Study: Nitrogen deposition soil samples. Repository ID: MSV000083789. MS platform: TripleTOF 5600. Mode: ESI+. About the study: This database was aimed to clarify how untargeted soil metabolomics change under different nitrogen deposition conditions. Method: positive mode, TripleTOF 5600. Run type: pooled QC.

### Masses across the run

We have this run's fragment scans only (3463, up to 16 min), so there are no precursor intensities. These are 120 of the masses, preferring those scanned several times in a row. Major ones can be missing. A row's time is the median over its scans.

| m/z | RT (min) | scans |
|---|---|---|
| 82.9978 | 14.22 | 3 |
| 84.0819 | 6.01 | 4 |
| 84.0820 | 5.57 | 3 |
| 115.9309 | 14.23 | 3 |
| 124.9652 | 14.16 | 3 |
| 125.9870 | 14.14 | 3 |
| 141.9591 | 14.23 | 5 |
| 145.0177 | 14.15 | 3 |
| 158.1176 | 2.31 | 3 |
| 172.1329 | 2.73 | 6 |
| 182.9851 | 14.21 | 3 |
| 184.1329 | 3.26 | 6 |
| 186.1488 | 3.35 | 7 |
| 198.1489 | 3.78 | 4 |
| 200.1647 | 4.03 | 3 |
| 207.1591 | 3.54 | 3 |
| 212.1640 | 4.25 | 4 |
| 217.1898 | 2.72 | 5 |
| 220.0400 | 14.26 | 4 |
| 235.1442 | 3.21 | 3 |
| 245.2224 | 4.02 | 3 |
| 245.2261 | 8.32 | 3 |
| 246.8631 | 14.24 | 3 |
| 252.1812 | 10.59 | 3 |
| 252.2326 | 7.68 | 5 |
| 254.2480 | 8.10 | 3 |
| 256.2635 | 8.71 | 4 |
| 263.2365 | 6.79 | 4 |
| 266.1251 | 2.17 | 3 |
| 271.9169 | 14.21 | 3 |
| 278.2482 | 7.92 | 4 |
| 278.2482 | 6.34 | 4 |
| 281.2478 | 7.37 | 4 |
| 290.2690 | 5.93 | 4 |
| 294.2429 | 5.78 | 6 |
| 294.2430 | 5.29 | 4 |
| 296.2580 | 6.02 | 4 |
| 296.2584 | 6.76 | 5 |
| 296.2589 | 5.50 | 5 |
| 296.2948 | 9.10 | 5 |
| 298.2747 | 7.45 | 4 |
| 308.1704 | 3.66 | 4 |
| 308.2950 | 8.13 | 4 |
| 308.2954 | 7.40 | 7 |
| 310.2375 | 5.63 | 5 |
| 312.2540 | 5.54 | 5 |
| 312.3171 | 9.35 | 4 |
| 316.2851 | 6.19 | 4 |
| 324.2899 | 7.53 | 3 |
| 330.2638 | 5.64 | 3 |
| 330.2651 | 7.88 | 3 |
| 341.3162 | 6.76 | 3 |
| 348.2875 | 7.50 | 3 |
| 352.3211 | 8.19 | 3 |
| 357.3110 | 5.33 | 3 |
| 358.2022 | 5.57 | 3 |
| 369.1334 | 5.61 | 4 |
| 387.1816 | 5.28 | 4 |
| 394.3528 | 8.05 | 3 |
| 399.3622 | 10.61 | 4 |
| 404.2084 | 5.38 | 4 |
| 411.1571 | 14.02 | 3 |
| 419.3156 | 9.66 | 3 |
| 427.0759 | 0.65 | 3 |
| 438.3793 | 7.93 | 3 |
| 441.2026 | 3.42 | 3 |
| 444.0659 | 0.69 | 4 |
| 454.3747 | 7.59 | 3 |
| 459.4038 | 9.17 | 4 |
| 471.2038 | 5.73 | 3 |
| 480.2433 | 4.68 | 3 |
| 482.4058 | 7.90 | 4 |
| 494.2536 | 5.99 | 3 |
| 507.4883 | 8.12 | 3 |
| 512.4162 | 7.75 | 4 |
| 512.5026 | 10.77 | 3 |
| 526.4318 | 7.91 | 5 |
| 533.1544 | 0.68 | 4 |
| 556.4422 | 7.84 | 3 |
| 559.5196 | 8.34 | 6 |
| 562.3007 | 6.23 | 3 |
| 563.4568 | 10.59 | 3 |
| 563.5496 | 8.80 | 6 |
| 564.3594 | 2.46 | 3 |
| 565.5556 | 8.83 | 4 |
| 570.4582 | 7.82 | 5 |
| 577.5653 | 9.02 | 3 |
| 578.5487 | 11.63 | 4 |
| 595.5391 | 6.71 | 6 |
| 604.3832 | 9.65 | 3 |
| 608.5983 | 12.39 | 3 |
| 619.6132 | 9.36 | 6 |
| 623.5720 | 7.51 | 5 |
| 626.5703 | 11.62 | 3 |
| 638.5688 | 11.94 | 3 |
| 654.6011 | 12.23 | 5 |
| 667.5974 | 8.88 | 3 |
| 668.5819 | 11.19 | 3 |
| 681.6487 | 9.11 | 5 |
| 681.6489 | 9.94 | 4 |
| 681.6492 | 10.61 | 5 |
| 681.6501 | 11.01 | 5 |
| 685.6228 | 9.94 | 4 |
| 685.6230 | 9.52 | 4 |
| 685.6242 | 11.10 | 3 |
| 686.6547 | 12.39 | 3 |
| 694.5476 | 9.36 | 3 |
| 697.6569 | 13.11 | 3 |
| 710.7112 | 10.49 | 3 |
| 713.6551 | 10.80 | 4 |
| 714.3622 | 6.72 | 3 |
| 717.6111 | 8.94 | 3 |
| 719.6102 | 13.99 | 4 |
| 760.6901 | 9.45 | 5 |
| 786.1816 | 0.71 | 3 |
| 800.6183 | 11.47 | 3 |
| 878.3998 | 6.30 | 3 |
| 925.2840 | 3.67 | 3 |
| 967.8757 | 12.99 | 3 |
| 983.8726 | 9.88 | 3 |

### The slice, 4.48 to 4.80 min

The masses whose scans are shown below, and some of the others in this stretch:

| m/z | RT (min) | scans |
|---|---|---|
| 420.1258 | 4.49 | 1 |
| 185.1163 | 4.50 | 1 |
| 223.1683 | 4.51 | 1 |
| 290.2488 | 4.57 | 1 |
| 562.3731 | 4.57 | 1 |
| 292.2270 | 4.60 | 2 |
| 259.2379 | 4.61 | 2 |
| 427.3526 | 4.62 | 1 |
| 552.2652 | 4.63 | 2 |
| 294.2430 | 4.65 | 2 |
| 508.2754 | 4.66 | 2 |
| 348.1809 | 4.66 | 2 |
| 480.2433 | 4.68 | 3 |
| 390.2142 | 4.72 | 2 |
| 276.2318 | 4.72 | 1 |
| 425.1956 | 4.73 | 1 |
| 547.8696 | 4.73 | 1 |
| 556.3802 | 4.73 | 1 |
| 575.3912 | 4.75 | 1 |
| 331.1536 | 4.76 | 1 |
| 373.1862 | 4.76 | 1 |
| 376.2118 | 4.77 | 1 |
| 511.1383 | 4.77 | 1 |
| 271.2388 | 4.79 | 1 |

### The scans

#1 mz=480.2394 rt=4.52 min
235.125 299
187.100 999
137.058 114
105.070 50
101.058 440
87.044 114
Ion formula probably C21H38NO11+. This scan alone may not settle the call.
Peak assignments:
- 87.044 = C4H7O2+
- 105.070 = C8H9+

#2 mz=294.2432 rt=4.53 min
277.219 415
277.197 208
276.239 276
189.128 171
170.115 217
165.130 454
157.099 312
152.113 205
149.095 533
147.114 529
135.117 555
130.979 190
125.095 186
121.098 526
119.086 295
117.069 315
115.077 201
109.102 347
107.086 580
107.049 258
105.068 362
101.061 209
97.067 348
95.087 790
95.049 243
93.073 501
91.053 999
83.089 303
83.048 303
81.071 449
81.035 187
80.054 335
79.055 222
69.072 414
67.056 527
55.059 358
Ion formula C18H32NO2+; adduct and structure open. Some main peaks are unassigned, so the spectrum may be mixed.

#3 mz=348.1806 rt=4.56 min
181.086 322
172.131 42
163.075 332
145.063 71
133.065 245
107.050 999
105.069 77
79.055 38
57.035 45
[M+NH4]+ of C19H22O5; best candidate, uncertain: OCC(O)COc1ccc(Cc2ccc(OCC3CO3)cc2)cc1.
Chance of each structure for C19H22O5 [M+NH4]+:
- OCC(O)COc1ccc(Cc2ccc(OCC3CO3)cc2)cc1, p=0.61
- other, p=0.39
Peak assignments:
- 105.069 = C8H9+
- 107.050 = C7H7O+
- 133.065 = C9H9O+
- 163.075 = C10H11O2+
- 181.086 = C10H13O3+

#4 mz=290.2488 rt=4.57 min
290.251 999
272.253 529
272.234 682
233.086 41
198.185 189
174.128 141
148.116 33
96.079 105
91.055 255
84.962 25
Ion formula probably C19H32NO+.

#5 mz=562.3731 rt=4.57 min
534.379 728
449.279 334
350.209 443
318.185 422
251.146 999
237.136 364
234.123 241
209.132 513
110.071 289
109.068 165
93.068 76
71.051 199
Ion formula probably C28H48N7O5+. This scan alone may not settle the call.
Peak assignments:
- 71.051 = C4H7O+
- 110.071 = C5H8N3+
- 209.132 = C16H17+
- 234.123 = C12H16N3O2+
- 237.136 = C11H17N4O2+
- 251.146 = C7H19N6O4+
- 350.209 = C18H28N3O4+
- 534.379 = C27H48N7O4+ (loss of CO)

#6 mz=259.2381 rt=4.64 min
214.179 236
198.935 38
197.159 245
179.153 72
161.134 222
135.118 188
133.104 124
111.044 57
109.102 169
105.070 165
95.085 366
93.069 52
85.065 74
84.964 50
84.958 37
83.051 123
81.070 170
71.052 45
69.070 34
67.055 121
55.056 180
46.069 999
Precursor loses C2H7N to 214.179. By mass alone: 81.070 C6H9+. No confident formula. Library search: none.

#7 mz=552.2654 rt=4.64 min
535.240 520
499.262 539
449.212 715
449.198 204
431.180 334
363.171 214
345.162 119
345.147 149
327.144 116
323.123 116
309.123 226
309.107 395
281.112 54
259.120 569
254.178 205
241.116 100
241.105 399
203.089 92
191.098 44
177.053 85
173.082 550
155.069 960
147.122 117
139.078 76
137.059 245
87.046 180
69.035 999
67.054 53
Ion formula C24H42NO13+; adduct and structure open. Class: Carboxylic acids and derivatives. This scan alone may not settle the call.
Peak assignments:
- 67.054 = C5H7+
- 69.035 = C4H5O+
- 137.059 = C8H9O2+
- 155.069 = C8H11O3+
- 173.082 = C8H13O4+
- 177.053 = C10H9O3+
- 327.144 = C16H23O7+
- 535.240 = C24H39O13+ (loss of NH3)

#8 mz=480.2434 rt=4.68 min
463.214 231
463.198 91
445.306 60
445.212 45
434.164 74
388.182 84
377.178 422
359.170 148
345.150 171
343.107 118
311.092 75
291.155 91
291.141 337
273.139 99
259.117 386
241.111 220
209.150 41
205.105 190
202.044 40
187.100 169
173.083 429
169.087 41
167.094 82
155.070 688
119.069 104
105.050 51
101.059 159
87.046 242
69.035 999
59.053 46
Ion formula C21H38NO11+; adduct and structure open. Class: Carboxylic acids and derivatives.
Peak assignments:
- 101.059 = C5H9O2+
- 155.070 = C8H11O3+
- 169.087 = C9H13O3+
- 205.105 = C9H17O5+
- 259.117 = C12H19O6+
- 359.170 = C17H27O8+
- 388.182 = C14H30NO11+ (loss of C7H8)
- 463.214 = C21H35O11+ (loss of NH3)

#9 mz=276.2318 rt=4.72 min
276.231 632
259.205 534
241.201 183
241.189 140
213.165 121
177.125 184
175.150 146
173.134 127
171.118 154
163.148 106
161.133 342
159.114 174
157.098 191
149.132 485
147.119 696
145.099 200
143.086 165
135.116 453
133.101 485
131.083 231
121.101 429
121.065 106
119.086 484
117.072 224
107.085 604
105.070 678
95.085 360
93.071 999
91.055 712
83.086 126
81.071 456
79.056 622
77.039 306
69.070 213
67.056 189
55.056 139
Ion formula C18H30NO+; adduct and structure open.
Peak assignments:
- 67.056 = C5H7+
- 69.070 = C5H9+
- 77.039 = C6H5+
- 81.071 = C6H9+
- 83.086 = C6H11+
- 91.055 = C7H7+
- 93.071 = C7H9+
- 95.085 = C7H11+
- 105.070 = C8H9+
- 107.085 = C8H11+
- 119.086 = C9H11+
- 121.065 = C8H9O+
- 121.101 = C9H13+
- 133.101 = C10H13+
- 135.116 = C10H15+
- 143.086 = C11H11+
- 149.132 = C11H17+
- 161.133 = C12H17+
- 163.148 = C12H19+
- 173.134 = C13H17+
- 213.165 = C16H21+
- 259.205 = C18H27O+ (loss of NH3)
- 276.231 = precursor

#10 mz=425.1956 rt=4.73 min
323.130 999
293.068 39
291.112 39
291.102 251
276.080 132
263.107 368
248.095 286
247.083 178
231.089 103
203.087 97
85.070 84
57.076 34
Ion formula C25H29O6+; adduct and structure open. This scan alone may not settle the call.
Peak assignments:
- 203.087 = C16H11+
- 263.107 = C18H15O2+
- 291.102 = C19H15O3+
- 323.130 = C20H19O4+

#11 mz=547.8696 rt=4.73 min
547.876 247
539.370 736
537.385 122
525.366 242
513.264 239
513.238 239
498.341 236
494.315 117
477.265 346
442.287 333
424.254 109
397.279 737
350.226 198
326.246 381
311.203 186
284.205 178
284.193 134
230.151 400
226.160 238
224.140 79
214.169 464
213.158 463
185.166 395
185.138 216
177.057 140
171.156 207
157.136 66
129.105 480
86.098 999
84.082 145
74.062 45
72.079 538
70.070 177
By mass alone: 86.098 C5H12N+, 84.082 C5H10N+. Often a marker: 86.098 (leucine or isoleucine immonium); isomers are possible. No confident formula. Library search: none.

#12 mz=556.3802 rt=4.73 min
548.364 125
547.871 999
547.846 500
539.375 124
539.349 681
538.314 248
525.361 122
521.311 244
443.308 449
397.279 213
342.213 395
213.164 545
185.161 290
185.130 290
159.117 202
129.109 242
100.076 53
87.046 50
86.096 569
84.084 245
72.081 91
By mass alone: 159.117 C12H15+, 86.096 C5H12N+, 72.081 C4H10N+. Often a marker: 86.096 (leucine or isoleucine immonium); isomers are possible. No confident formula. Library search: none.

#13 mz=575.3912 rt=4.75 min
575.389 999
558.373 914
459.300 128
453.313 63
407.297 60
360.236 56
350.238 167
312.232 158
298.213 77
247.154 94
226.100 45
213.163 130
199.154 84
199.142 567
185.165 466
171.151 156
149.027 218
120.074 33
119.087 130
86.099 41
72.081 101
Ion formula probably C30H51N6O5+. This scan alone may not settle the call.
Peak assignments:
- 72.081 = C4H10N+
- 119.087 = C9H11+
- 185.165 = C10H21N2O+
- 199.154 = C9H19N4O+
- 213.163 = C16H21+
- 298.213 = C15H28N3O3+
- 312.232 = C21H30NO+
- 350.238 = C14H32N5O5+
- 453.313 = C28H41N2O3+
- 575.389 = precursor

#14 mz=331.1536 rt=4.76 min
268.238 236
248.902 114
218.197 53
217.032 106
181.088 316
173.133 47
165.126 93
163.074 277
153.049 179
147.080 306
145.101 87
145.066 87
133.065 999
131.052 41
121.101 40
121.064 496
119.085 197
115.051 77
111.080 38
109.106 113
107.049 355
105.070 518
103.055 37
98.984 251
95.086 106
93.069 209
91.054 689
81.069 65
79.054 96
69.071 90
C19H23O5+; most likely C19H22O5 as [M+H]+. No structure assigned.
Peak assignments:
- 79.054 = C6H7+
- 81.069 = C6H9+
- 91.054 = C7H7+
- 93.069 = C7H9+
- 95.086 = C7H11+
- 105.070 = C8H9+
- 107.049 = C7H7O+
- 119.085 = C9H11+
- 121.064 = C8H9O+
- 133.065 = C9H9O+
- 145.066 = C10H9O+
- 145.101 = C11H13+
- 147.080 = C10H11O+
- 173.133 = C13H17+

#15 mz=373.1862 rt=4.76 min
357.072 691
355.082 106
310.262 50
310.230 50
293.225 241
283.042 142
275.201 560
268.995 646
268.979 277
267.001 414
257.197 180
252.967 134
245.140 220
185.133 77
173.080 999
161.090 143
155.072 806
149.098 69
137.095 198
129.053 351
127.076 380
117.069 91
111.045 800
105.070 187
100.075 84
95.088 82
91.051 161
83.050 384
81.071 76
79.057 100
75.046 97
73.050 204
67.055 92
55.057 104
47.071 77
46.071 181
Ion formula C18H29O8+; adduct and structure open. Another ion of the same compound would help confirm this.

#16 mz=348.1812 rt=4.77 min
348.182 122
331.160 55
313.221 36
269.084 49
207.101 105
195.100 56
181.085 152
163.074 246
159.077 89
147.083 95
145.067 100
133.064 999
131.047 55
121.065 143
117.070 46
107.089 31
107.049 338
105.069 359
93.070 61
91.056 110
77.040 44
C19H26NO5+; most likely C19H22O5 as [M+NH4]+. No structure assigned.
Chance of each structure for C19H22O5 [M+NH4]+:
- OCC(O)COc1ccc(Cc2ccc(OCC3CO3)cc2)cc1, p=0.18
- OCC(O)COc1ccccc1Cc1ccccc1OCC1CO1, p=0.06
- OCC(O)COc1ccccc1Cc1ccc(OCC2CO2)cc1, p=0.05
- other, p=0.71
Peak assignments:
- 77.040 = C6H5+
- 93.070 = C7H9+
- 105.069 = C8H9+
- 107.049 = C7H7O+
- 117.070 = C9H9+
- 121.065 = C8H9O+
- 133.064 = C9H9O+
- 163.074 = C10H11O2+
- 181.085 = C10H13O3+
- 207.101 = C12H15O3+
- 348.182 = precursor

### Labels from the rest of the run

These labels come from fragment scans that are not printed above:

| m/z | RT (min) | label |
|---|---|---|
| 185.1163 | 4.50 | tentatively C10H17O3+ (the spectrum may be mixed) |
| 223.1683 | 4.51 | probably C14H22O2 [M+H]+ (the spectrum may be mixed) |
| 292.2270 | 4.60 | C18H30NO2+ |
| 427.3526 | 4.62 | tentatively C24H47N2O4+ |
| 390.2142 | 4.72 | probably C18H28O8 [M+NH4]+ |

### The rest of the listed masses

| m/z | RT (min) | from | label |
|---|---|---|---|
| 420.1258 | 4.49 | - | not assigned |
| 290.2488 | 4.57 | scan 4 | tentatively C19H32NO+ |
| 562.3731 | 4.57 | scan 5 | tentatively C28H48N7O5+ |
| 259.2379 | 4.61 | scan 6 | not assigned |
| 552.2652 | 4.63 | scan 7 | probably C24H42NO13+ |
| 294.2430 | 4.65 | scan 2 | probably C18H32NO2+ (the spectrum may be mixed) |
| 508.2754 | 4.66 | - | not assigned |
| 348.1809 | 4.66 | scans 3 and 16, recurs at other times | tentatively OCC(O)COc1ccc(Cc2ccc(OCC3CO3)cc2)cc1, C19H22O5 [M+NH4]+ (perhaps background, or a peak's tail) |
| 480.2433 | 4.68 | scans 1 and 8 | tentatively C21H38NO11+ |
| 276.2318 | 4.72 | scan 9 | C18H30NO+ |
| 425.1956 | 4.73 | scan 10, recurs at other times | probably C25H29O6+ (perhaps background, or a peak's tail) |
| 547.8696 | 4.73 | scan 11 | not assigned |
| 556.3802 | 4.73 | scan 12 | not assigned |
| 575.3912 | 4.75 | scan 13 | tentatively C30H51N6O5+ |
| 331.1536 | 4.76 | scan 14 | probably C19H22O5 [M+H]+ |
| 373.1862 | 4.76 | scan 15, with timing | probably [M+H]+ of the molecule that gives 390.2142 (C18H28O8) |
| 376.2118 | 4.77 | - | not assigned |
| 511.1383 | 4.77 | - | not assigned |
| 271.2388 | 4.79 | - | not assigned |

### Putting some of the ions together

- At 4.72 min, 2 masses probably come from one molecule, C18H28O8: 390.2142 [M+NH4]+ and 373.1862 [M+H]+.